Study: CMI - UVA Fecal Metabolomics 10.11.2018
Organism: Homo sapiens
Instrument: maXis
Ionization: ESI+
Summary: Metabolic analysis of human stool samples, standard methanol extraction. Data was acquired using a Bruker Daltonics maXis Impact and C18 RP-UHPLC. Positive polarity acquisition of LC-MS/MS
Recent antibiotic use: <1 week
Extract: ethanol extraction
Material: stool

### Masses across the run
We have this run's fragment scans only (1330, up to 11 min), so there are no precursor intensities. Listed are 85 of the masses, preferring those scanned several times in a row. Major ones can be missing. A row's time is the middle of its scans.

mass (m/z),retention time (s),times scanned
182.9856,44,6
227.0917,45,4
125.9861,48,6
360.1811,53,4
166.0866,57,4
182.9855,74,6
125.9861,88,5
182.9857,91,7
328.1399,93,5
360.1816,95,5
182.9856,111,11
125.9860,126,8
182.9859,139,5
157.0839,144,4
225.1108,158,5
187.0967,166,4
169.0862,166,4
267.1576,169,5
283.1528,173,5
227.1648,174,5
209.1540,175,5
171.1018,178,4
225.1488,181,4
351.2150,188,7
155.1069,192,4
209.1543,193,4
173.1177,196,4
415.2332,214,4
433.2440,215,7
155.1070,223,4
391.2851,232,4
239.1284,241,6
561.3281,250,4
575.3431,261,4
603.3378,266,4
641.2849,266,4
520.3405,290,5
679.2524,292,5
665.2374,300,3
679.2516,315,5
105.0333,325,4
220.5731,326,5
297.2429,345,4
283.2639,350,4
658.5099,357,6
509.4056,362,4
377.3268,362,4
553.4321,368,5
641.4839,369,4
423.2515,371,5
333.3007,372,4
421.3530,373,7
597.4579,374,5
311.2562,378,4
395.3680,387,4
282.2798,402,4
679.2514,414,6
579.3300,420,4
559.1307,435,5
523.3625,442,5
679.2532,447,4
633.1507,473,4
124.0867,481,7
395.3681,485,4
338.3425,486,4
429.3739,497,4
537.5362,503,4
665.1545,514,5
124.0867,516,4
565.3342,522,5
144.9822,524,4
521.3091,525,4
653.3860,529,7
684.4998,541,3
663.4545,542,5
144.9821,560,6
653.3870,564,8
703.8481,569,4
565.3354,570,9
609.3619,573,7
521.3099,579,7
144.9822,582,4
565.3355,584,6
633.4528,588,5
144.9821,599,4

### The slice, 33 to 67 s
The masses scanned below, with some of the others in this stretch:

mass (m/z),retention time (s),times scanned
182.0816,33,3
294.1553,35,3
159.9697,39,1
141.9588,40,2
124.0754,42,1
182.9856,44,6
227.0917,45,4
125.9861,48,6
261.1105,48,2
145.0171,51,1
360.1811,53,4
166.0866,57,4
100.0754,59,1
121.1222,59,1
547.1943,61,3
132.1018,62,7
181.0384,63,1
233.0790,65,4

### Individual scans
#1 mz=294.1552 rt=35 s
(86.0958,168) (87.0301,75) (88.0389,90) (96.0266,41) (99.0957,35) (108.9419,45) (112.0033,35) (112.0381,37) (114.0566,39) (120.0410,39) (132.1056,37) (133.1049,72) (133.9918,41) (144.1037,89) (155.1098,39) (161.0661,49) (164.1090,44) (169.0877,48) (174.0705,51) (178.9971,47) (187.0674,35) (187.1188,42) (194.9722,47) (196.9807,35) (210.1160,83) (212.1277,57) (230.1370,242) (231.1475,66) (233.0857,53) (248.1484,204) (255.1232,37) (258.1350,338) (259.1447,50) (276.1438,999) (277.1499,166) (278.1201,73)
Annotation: Ion C12H24NO7+, likely [M+H]+ of C12H23NO7; structure open.
Chance of each structure for C12H23NO7 [M+H]+: CC(C)CC(NC(C=O)C(O)C(O)C(O)CO)C(=O)O (0.42) | CC(C)CC(NCC(=O)C(O)C(O)C(O)CO)C(=O)O (0.13) | CC(C)CC(N)C(=O)OC(C=O)C(O)C(O)C(O)CO (0.03) | none of these (0.42)
Peak formulas, by exact mass: 86.0958 = C5H12N+ | 88.0389 = C3H6NO2+ | 212.1277 = C11H18NO3+ | 230.1370 = C11H20NO4+ | 248.1484 = C11H22NO5+ | 258.1350 = C12H20NO5+ | 276.1438 = C12H22NO6+

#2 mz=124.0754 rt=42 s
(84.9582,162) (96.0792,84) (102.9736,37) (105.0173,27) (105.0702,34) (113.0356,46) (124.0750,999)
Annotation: Neutral losses: CO to 96.0792.

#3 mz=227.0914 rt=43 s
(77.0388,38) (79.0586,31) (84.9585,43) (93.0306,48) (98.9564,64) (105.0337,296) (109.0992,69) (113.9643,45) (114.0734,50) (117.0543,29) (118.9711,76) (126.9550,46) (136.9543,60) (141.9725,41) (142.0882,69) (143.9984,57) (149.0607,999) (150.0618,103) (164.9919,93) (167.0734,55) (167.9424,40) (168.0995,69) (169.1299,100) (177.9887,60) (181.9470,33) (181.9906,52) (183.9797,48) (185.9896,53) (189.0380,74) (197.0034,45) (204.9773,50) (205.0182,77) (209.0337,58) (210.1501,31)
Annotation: Composition C11H15O5+; not identified further.
Peak formulas, by exact mass: 105.0337 = C7H5O+ | 149.0607 = C9H9O2+

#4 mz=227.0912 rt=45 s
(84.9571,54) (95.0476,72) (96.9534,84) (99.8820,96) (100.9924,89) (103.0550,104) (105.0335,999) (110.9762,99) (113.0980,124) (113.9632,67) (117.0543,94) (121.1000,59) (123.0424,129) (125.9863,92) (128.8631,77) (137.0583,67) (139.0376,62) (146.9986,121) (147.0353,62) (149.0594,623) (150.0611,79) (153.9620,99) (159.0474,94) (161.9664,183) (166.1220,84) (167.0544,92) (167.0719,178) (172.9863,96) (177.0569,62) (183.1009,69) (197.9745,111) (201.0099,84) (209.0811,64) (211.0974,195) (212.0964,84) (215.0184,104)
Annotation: Ion C11H15O5+, likely [M+H]+ of C11H14O5; structure open.
Chance of each structure for C11H14O5 [M+H]+: Genipin, COC(=O)C1=COC(O)C2C(CO)=CCC12 (0.05) | [(2S,3R)-2,3,4-trihydroxybutyl] benzoate, O=C(OCC(O)C(O)CO)c1ccccc1 (0.04) | O=C(OCCOCOCO)c1ccccc1 (in silico) (0.04) | none of these (0.87)
Peak formulas, by exact mass: 103.0550 = C8H7+ | 105.0335 = C7H5O+ | 117.0543 = C5H9O3+ | 121.1000 = C9H13+ | 149.0594 = C9H9O2+ | 183.1009 = C10H15O3+ | 209.0811 = C11H13O4+

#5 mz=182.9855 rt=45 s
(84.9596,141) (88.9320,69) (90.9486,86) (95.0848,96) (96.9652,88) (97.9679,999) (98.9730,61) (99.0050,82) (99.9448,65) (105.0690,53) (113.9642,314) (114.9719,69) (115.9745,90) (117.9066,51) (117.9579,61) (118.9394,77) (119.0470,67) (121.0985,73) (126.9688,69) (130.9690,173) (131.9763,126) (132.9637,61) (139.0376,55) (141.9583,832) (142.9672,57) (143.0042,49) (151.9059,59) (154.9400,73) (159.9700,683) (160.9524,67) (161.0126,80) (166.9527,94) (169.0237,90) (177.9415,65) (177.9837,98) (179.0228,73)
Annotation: Reads as inorganic or metal-containing ion.

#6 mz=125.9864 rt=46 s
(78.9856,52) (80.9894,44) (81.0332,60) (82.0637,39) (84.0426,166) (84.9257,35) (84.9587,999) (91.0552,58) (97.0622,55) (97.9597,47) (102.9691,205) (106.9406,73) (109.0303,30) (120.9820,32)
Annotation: Reads as calcium adduct ion (CaC3H4NO2+).

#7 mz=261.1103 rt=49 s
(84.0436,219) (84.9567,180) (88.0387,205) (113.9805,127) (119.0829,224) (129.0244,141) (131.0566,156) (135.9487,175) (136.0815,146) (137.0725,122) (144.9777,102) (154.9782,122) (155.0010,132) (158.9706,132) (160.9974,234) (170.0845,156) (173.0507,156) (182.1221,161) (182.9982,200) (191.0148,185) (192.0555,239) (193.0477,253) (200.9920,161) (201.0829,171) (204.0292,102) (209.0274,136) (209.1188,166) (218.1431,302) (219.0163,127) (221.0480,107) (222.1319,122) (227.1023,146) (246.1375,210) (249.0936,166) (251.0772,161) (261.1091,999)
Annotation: Ion formula probably C13H18NaO4+. This ion alone may not settle the call. Some main peaks are unassigned, so the spectrum may be mixed.

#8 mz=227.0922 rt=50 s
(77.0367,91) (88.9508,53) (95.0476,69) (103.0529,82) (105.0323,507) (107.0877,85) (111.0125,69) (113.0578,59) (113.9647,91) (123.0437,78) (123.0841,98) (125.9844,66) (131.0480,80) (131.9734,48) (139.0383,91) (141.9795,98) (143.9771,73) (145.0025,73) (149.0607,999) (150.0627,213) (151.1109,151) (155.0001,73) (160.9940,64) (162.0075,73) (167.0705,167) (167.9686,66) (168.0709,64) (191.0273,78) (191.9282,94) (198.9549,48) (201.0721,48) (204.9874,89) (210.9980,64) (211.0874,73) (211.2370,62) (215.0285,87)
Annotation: Composition C11H15O5+; not identified further.
Peak formulas, by exact mass: 105.0323 = C7H5O+ | 123.0437 = C7H7O2+ | 131.0480 = C9H7O+ | 139.0383 = C7H7O3+ | 149.0607 = C9H9O2+ | 167.0705 = C9H11O3+

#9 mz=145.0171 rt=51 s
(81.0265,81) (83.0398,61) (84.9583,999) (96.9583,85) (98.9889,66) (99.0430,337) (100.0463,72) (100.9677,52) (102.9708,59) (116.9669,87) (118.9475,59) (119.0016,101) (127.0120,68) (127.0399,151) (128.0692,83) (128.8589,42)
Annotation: Reads as inorganic or metal-containing ion.

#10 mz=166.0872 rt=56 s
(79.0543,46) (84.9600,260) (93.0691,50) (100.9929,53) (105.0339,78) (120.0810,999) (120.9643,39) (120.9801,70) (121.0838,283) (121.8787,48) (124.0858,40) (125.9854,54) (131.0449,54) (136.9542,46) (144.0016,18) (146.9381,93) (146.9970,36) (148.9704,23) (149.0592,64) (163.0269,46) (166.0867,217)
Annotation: Ion C9H12NO2+, likely [M+H]+ of C9H11NO2; structure open.
Chance of each structure: Cinnamic acid, O=C(O)C=Cc1ccccc1 as [M+NH4]+ (0.13) | Phenylalanine, NC(Cc1ccccc1)C(=O)O as [M+H]+ (0.04) | none of these (0.83)
Peak formulas, by exact mass: 79.0543 = C6H7+ | 93.0691 = C7H9+ | 105.0339 = C7H5O+ | 120.0810 = C8H10N+ | 149.0592 = C9H9O2+ | 166.0867 = C9H12NO2+ (precursor)

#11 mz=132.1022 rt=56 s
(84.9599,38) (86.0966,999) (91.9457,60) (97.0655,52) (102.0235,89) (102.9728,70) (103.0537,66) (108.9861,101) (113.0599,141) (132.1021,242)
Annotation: Ion C6H14NO2+, likely [M+H]+ of C6H13NO2; structure open. Likely class: Carboxylic acids and derivatives.
Chance of each structure for C6H13NO2 [M+H]+: Isoleucine, CCC(C)C(N)C(=O)O (0.18) | Leucine, CC(C)CC(N)C(=O)O (0.05) | none of these (0.77)
Peak formulas, by exact mass: 86.0966 = C5H12N+ | 97.0655 = C6H9O+ | 132.1021 = C6H14NO2+ (precursor)

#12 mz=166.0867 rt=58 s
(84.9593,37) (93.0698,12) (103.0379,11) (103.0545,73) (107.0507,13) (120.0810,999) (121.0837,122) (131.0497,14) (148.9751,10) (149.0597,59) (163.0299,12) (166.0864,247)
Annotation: Composition C9H12NO2+; not identified further.
Peak formulas, by exact mass: 103.0545 = C8H7+ | 120.0810 = C8H10N+ | 149.0597 = C9H9O2+ | 166.0864 = C9H12NO2+ (precursor)

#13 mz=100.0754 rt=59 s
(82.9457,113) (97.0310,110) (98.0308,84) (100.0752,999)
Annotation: Ion formula probably C5H10NO+.

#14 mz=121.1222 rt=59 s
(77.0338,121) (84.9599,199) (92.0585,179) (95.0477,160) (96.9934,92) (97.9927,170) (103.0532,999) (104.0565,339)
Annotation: Ion formula probably C6H17O2+. This ion alone may not settle the call.

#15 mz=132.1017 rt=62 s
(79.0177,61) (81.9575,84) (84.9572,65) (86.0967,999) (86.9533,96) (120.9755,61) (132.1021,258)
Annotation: Ion C6H14NO2+, likely [M+H]+ of C6H13NO2; structure open.
Chance of each structure for C6H13NO2 [M+H]+: Isoleucine, CCC(C)C(N)C(=O)O (0.21) | Leucine, CC(C)CC(N)C(=O)O (0.05) | none of these (0.74)
Peak formulas, by exact mass: 86.0967 = C5H12N+ | 132.1021 = C6H14NO2+ (precursor)

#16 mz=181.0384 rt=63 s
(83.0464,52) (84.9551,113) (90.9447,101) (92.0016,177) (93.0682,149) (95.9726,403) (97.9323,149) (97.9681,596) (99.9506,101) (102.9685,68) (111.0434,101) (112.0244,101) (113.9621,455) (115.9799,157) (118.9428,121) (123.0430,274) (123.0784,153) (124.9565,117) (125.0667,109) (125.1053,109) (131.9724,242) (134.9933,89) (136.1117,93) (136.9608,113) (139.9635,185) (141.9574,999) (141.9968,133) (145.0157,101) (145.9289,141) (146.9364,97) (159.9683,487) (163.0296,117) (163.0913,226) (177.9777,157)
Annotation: Reads as inorganic or metal-containing ion. A better scan would help confirm this.

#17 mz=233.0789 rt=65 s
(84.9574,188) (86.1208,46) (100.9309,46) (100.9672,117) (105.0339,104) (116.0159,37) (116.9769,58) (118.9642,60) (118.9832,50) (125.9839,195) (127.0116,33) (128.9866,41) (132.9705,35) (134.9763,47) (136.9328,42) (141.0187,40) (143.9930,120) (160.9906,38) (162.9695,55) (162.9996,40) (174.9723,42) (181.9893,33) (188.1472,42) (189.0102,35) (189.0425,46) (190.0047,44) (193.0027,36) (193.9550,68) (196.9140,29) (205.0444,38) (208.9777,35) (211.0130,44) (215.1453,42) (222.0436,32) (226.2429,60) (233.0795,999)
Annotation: Composition C11H14NaO4+; not identified further. This ion alone may not settle the call.

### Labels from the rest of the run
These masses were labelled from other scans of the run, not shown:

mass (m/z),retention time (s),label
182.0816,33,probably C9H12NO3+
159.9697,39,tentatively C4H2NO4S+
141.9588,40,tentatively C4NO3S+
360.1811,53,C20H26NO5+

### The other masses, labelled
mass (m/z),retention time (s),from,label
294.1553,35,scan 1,probably C12H23NO7 [M+H]+
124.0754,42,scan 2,no label
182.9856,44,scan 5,probably an inorganic or metal-containing ion
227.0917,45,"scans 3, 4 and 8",probably C11H14O5 [M+H]+
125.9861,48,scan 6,probably a calcium adduct ion
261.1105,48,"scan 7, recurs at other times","tentatively C13H18NaO4+ (the spectrum may be mixed) (perhaps background, or a peak's tail)"
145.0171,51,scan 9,probably an inorganic or metal-containing ion
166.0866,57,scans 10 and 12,probably C9H11NO2 [M+H]+
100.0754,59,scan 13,tentatively C5H10NO+
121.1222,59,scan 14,tentatively C6H17O2+
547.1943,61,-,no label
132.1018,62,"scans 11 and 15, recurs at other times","probably C6H13NO2 [M+H]+ (perhaps background, or a peak's tail)"
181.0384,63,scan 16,probably an inorganic or metal-containing ion
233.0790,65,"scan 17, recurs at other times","probably C11H14NaO4+ (perhaps background, or a peak's tail)"